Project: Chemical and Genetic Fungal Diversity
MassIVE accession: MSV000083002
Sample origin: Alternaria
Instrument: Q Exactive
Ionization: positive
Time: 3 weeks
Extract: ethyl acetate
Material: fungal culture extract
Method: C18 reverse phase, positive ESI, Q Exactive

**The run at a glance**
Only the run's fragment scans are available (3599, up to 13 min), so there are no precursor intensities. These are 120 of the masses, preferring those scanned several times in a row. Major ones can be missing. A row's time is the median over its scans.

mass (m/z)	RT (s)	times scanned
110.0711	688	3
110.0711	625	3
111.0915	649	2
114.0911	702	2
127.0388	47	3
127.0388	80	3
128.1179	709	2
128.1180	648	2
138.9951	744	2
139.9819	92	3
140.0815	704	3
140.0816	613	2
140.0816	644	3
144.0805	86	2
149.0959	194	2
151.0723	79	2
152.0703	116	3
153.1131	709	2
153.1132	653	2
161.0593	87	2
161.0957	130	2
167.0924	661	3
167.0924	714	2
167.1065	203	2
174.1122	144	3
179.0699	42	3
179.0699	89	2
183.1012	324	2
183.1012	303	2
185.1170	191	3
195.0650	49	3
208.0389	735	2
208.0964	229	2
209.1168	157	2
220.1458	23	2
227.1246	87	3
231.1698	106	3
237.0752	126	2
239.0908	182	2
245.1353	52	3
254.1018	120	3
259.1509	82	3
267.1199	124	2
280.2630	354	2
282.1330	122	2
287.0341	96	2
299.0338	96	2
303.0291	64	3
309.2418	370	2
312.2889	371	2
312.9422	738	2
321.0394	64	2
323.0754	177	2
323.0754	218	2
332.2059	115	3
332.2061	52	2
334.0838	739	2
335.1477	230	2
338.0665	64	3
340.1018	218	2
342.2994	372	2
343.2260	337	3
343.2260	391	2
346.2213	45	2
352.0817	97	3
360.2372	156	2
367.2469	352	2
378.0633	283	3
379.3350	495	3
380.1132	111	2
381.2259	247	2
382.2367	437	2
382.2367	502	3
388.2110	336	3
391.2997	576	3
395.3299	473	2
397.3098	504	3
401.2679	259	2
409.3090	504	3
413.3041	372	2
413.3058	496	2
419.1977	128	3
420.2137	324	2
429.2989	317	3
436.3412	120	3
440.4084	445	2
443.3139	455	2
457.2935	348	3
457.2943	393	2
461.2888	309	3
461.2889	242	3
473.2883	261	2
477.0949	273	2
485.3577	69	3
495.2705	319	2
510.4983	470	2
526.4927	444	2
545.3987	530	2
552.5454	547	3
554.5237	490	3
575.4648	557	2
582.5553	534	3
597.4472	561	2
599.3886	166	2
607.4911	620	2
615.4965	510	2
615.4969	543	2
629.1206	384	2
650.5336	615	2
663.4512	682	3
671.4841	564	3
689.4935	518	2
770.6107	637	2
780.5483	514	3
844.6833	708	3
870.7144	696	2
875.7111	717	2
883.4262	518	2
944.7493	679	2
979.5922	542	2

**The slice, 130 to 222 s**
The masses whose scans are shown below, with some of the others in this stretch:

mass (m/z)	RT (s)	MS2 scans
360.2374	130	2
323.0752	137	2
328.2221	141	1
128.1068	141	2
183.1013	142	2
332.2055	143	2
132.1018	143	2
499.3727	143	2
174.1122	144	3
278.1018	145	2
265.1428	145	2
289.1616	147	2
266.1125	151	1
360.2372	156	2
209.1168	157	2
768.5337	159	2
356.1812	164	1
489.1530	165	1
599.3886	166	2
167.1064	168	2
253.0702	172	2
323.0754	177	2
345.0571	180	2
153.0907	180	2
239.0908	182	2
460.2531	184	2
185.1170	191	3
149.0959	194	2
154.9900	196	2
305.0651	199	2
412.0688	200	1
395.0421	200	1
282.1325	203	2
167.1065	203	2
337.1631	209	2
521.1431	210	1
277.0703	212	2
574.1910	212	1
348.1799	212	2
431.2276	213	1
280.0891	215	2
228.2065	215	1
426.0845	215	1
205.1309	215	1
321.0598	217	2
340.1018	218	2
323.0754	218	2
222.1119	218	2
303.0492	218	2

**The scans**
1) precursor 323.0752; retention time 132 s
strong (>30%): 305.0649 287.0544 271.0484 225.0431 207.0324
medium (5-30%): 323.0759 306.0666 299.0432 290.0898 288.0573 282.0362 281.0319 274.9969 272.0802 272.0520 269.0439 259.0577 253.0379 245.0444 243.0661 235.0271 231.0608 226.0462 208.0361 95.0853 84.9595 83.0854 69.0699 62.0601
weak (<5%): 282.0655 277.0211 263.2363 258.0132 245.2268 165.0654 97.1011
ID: Ion formula probably C15H15O8+. Another ion of the same compound would help confirm this.

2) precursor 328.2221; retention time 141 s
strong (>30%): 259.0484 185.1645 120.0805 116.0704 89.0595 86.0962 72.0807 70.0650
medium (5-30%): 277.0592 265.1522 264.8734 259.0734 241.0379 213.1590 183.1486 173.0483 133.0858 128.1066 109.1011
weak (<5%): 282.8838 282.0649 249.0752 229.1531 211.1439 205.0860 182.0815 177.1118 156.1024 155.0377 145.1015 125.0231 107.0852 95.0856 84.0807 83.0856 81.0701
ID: Ion C16H30N3O4+, likely [M+H]+ of C16H29N3O4; structure open. Likely class: Carboxylic acids and derivatives.
Peak formulas, by exact mass:
  70.0650 C4H8N+
  72.0807 C4H10N+
  81.0701 C6H9+
  84.0807 C5H10N+
  86.0962 C5H12N+
  109.1011 C8H13+
  116.0704 C5H10NO2+
  120.0805 C8H10N+
  125.0231 C6H5O3+
  128.1066 C7H14NO+
  183.1486 C10H19N2O+
  185.1645 C10H21N2O+
  213.1590 C11H21N2O2+

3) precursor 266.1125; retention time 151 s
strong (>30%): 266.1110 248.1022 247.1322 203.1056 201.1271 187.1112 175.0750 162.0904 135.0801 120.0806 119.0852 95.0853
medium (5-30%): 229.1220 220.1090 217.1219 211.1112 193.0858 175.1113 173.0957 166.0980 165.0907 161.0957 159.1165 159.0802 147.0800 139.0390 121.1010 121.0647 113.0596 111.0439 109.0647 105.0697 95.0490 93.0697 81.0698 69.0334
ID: Mass differences fit H2O to 248.1022. Formula candidates: C12H16N3O4+ 0.76. If right, neutral C12H15N3O4, [M+H]+. Assuming C12H16N3O4+: fragment formulas: 248.1022 C12H14N3O3+, 193.0858 C11H13O3+, 175.0750 C11H11O2+, 166.0980 C8H12N3O+, 165.0907 C10H13O2+, 162.0904 C10H12NO+, 161.0957 C11H13O+, 159.0802 C11H11O+, 147.0800 C10H11O+, 139.0390 C7H7O3+, 135.0801 C9H11O+, 121.0647 C8H9O+, 120.0806 C8H10N+, 119.0852 C9H11+, 113.0596 C6H9O2+, 111.0439 C6H7O2+, 109.0647 C7H9O+, 105.0697 C8H9+, 95.0853 C7H11+, 95.0490 C6H7O+, 93.0697 C7H9+, 81.0698 C6H9+, 69.0334 C4H5O+. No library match.

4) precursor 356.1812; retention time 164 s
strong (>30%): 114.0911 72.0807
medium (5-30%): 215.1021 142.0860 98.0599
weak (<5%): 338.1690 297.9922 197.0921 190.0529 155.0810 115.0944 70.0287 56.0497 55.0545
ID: The ion is C16H26N3O6+.
Peak formulas, by exact mass:
  72.0807 C4H10N+
  98.0599 C5H8NO+
  114.0911 C6H12NO+
  142.0860 C7H12NO2+
  215.1021 C9H15N2O4+

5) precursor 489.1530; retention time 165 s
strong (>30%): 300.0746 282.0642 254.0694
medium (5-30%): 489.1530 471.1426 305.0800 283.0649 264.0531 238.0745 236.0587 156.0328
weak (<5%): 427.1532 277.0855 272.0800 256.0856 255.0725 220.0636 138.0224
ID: Formula C19H18F2N10O4 ([M+H]+), rings plus double bonds: 15. No structure assigned.
Peak formulas, by exact mass:
  236.0587 C6H8F2N5O3+
  238.0745 C6H10F2N5O3+
  282.0642 C11H5FN9+
  300.0746 C11H7FN9O+
  305.0800 C9H11F2N6O4+
  471.1426 C19H17F2N10O3+ (H2O lost)
  489.1530 C19H19F2N10O4+ precursor

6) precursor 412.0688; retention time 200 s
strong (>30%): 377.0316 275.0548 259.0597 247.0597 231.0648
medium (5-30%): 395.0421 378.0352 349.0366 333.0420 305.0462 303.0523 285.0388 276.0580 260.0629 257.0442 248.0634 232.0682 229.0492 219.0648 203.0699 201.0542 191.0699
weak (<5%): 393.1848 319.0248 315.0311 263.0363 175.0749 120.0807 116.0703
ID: Ion C17H18NO9S+, likely [M+NH4]+ of C17H14O9S; structure open.
Peak formulas, by exact mass:
  191.0699 C11H11O3+
  201.0542 C12H9O3+
  203.0699 C12H11O3+
  219.0648 C12H11O4+
  229.0492 C13H9O4+
  231.0648 C13H11O4+
  247.0597 C13H11O5+
  257.0442 C14H9O5+
  259.0597 C14H11O5+
  275.0548 C14H11O6+
  285.0388 C15H9O6+
  303.0523 C12H15O7S+
  305.0462 C15H13O5S+
  333.0420 C16H13O6S+ (CH5NO3 lost)
  349.0366 C16H13O7S+ (CH5NO2 lost)
  377.0316 C17H13O8S+ (H2O + NH3 lost)
  395.0421 C17H15O9S+ (NH3 lost)

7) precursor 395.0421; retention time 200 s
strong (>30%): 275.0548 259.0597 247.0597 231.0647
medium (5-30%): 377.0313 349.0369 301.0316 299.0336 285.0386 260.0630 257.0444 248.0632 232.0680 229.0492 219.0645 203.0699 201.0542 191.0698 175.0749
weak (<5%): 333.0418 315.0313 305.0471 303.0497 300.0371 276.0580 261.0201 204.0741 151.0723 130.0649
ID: Comes out with scan 6, and together they fit one molecule, C17H14O9S, as [M+NH4]+ there and [M+H]+ here. So this ion is probably C17H15O9S+.
Peak formulas, by exact mass:
  175.0749 C11H11O2+
  191.0698 C11H11O3+
  201.0542 C12H9O3+
  203.0699 C12H11O3+
  219.0645 C12H11O4+
  229.0492 C13H9O4+
  231.0647 C13H11O4+
  247.0597 C13H11O5+
  257.0444 C14H9O5+
  259.0597 C14H11O5+
  275.0548 C14H11O6+
  285.0386 C15H9O6+
  349.0369 C16H13O7S+ (CH2O2 lost)
  377.0313 C17H13O8S+ (H2O lost)

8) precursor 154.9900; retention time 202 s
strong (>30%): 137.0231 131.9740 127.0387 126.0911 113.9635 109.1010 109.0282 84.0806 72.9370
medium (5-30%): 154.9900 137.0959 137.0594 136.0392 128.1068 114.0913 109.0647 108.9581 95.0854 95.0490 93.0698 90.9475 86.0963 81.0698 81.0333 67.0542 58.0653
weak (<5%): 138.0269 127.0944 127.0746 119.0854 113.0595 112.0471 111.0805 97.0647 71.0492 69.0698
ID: Reads as iron adduct ion (FeC4H7N2O+).

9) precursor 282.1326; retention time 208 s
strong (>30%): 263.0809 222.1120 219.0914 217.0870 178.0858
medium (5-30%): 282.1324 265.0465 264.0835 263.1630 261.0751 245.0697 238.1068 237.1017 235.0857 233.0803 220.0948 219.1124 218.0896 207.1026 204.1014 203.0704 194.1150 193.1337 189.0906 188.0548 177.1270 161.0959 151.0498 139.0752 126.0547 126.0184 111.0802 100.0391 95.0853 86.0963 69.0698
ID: Reads as calcium adduct ion (CaC9H23N4O2Na+).

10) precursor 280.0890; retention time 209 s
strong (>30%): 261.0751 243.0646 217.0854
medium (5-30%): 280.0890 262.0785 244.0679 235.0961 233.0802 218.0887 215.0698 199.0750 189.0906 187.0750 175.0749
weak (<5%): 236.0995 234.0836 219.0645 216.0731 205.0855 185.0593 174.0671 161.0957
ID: Ion formula probably C14H15O6+. What was isolated is the M+1 isotope of that ion.

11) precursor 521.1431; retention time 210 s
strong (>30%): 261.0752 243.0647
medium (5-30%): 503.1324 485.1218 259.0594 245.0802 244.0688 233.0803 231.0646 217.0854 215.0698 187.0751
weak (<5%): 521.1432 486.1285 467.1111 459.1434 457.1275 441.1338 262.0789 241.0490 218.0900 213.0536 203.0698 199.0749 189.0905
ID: Ion formula probably C28H25O10+.
Peak formulas, by exact mass:
  187.0751 C12H11O2+
  215.0698 C13H11O3+
  217.0854 C13H13O3+
  231.0646 C13H11O4+
  233.0803 C13H13O4+
  243.0647 C14H11O4+
  245.0802 C14H13O4+
  259.0594 C14H11O5+
  261.0752 C14H13O5+
  457.1275 C27H21O7+ (CH2O2 + H2O lost)
  485.1218 C28H21O8+ (2 H2O lost)
  503.1324 C28H23O9+ (H2O lost)
  521.1432 C28H25O10+ precursor

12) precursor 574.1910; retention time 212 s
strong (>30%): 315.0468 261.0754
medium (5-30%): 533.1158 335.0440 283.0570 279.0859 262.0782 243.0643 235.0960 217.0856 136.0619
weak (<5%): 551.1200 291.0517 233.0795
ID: The ion is C28H32NO12+. Another ion of the same compound would help confirm this.
Peak formulas, by exact mass:
  217.0856 C13H13O3+
  235.0960 C13H15O4+
  243.0643 C14H11O4+
  261.0754 C14H13O5+
  279.0859 C14H15O6+

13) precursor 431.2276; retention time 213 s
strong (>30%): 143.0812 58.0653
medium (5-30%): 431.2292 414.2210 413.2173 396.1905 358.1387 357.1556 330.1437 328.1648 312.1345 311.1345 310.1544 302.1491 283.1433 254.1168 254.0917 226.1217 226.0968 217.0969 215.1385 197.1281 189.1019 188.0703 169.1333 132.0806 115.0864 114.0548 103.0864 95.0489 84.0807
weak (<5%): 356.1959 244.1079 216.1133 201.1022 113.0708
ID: Ion C22H31N4O5+, likely [M+H]+ of C22H30N4O5; structure open. Likely class: Carboxylic acids and derivatives.
Peak formulas, by exact mass:
  58.0653 C3H8N+
  84.0807 C5H10N+
  95.0489 C6H7O+
  103.0864 C4H11N2O+
  113.0708 C5H9N2O+
  114.0548 C5H8NO2+
  115.0864 C5H11N2O+
  132.0806 C9H10N+
  143.0812 C6H11N2O2+
  169.1333 C9H17N2O+
  188.0703 C11H10NO2+
  189.1019 C11H13N2O+
  197.1281 C10H17N2O2+
  201.1022 C12H13N2O+
  215.1385 C10H19N2O3+
  216.1133 C12H14N3O+
  217.0969 C12H13N2O2+
  226.0968 C13H12N3O+
  226.1217 C15H16NO+
  254.0917 C14H12N3O2+
  254.1168 C16H16NO2+
  283.1433 C17H19N2O2+
  302.1491 C16H20N3O3+
  310.1544 C18H20N3O2+
  311.1345 C13H19N4O5+
  312.1345 C17H18N3O3+
  328.1648 C18H22N3O3+
  330.1437 C17H20N3O4+
  356.1959 C20H26N3O3+ (C2H5NO2 lost)
  357.1556 C18H21N4O4+ (C4H10O lost)
  358.1387 C18H20N3O5+ (C4H11N lost)
  396.1905 C22H26N3O4+ (H2O + NH3 lost)
  413.2173 C22H29N4O4+ (H2O lost)
  431.2292 C22H31N4O5+ precursor
Chance of each structure for C22H30N4O5 [M+H]+:
  CC1C(=O)NC(CC(C)(C)O)C(=O)N(C)C(=Cc2ccccc2)C(=O)NCC(=O)N1C (in silico) 13%
  none of these 87%

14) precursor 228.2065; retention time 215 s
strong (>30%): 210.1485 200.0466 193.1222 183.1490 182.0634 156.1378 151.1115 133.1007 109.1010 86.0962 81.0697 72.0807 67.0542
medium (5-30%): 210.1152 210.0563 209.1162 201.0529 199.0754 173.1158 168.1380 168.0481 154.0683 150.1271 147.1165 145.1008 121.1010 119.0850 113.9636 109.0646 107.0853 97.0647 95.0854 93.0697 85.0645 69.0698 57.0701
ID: The ion is C12H26N3O+. A better scan would help confirm this.
Peak formulas, by exact mass:
  57.0701 C4H9+
  67.0542 C5H7+
  69.0698 C5H9+
  72.0807 C4H10N+
  81.0697 C6H9+
  85.0645 C5H9O+
  86.0962 C5H12N+
  93.0697 C7H9+
  95.0854 C7H11+
  97.0647 C6H9O+
  107.0853 C8H11+
  109.0646 C7H9O+
  109.1010 C8H13+
  119.0850 C9H11+
  150.1271 C10H16N+
  156.1378 C9H18NO+ (C3H8N2 lost)
  168.1380 C10H18NO+ (C2H8N2 lost)
  183.1490 C10H19N2O+ (C2H7N lost)

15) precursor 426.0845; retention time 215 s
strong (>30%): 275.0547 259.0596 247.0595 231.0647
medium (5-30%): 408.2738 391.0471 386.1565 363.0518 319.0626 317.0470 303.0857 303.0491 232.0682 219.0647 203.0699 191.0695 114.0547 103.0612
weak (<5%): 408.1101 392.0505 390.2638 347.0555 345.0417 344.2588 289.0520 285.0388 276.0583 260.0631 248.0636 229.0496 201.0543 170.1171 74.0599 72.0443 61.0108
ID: Mass differences fit H2O + NH3 to 391.0471. Small ions: 114.0547 C5H8NO2+. Formula candidates: C18H20NO9S+ 0.45. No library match.

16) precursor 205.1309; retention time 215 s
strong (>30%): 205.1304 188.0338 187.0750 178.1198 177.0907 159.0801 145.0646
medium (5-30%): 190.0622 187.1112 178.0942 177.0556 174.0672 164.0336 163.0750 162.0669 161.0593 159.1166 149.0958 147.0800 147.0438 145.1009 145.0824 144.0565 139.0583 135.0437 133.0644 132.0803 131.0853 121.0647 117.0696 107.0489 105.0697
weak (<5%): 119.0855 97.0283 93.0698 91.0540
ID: Ion formula probably C10H18N2NaO+. A better scan would help confirm this.

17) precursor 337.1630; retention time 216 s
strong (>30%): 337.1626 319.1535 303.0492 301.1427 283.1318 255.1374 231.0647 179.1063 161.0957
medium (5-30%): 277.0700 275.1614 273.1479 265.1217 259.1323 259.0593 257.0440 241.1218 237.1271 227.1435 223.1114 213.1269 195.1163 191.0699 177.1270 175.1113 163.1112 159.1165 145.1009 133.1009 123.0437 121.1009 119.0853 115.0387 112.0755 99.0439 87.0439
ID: Ion C18H25O6+, likely [M+H]+ of C18H24O6; structure open.
Peak formulas, by exact mass:
  87.0439 C4H7O2+
  99.0439 C5H7O2+
  115.0387 C5H7O3+
  119.0853 C9H11+
  123.0437 C7H7O2+
  133.1009 C10H13+
  145.1009 C11H13+
  159.1165 C12H15+
  161.0957 C11H13O+
  163.1112 C11H15O+
  175.1113 C12H15O+
  177.1270 C12H17O+
  179.1063 C11H15O2+
  191.0699 C11H11O3+
  195.1163 C15H15+
  213.1269 C15H17O+
  223.1114 C16H15O+
  227.1435 C16H19O+
  237.1271 C17H17O+
  241.1218 C16H17O2+
  255.1374 C17H19O2+
  259.1323 C16H19O3+ (C2H6O3 lost)
  265.1217 C18H17O2+
  273.1479 C17H21O3+ (CH2O2 + H2O lost)
  283.1318 C18H19O3+ (3 H2O lost)
  301.1427 C18H21O4+ (2 H2O lost)
  319.1535 C18H23O5+ (H2O lost)
  337.1626 C18H25O6+ precursor

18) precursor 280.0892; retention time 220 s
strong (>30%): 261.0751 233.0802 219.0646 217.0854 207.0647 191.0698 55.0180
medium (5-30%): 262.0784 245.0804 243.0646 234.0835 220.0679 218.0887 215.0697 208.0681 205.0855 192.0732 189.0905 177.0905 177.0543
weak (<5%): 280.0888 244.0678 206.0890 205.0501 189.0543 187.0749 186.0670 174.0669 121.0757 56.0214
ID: Ion formula probably C14H15O6+. What was isolated is the M+1 isotope of that ion.

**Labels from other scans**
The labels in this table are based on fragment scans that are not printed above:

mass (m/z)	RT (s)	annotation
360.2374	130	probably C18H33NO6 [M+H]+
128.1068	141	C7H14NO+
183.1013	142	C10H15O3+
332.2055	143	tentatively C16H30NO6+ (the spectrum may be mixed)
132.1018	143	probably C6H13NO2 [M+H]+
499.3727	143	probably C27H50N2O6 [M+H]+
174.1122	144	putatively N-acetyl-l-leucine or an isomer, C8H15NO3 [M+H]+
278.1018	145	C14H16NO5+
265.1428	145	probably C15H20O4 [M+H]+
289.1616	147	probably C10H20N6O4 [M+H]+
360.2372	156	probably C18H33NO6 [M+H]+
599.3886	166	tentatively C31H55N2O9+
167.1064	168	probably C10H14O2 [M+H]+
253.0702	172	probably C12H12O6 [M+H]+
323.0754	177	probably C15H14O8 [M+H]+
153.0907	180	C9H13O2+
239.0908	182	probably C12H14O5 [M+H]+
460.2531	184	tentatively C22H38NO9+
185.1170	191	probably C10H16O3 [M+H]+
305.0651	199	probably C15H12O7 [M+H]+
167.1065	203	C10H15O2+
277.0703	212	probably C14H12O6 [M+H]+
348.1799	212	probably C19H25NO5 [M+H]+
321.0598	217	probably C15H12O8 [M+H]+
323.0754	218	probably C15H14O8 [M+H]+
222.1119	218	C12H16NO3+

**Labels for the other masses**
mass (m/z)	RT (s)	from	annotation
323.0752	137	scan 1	tentatively C15H15O8+
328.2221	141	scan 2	probably C16H29N3O4 [M+H]+
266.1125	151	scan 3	no label
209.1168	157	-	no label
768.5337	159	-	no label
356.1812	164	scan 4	C16H26N3O6+
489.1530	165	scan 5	probably C19H18F2N10O4 [M+H]+
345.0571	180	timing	probably [M+Na]+ of the molecule that gives 323.0754 (C15H14O8)
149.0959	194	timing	probably [M+H-2H2O]+ of the molecule that gives 185.1170 (C10H16O3)
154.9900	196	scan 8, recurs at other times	probably an iron adduct ion (perhaps background, or a peak's tail)
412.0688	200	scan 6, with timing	probably [M+NH4]+ of the molecule that gives 395.0421 (C17H14O9S)
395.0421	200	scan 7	probably C17H14O9S [M+H]+
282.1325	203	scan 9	probably a calcium adduct ion
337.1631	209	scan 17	probably C18H24O6 [M+H]+
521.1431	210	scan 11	tentatively C28H25O10+
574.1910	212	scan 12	probably C28H32NO12+
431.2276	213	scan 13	probably C22H30N4O5 [M+H]+
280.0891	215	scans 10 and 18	perhaps an isotope peak of C14H15O6+
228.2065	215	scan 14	probably C12H26N3O+
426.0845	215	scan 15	no label
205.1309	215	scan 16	tentatively C10H18N2NaO+
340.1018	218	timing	probably [M+NH4]+ of the molecule that gives 323.0754 (C15H14O8)
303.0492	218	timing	probably [M+H-H2O]+ of the molecule that gives 321.0598 (C15H12O8)

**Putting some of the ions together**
- At 177 s, 2 masses probably come from one molecule, C15H14O8: 323.0754 [M+H]+ and 345.0571 [M+Na]+.
- At 191 s, 2 masses probably come from one molecule, C10H16O3: 185.1170 [M+H]+ and 149.0959 [M+H-2H2O]+.
- At 200 s, 2 masses probably come from one molecule, C17H14O9S: 395.0421 [M+H]+ and 412.0688 [M+NH4]+.
- At 217 s, 2 masses probably come from one molecule, C15H12O8: 321.0598 [M+H]+ and 303.0492 [M+H-H2O]+.
- At 218 s, 2 masses probably come from one molecule, C15H14O8: 323.0754 [M+H]+ and 340.1018 [M+NH4]+.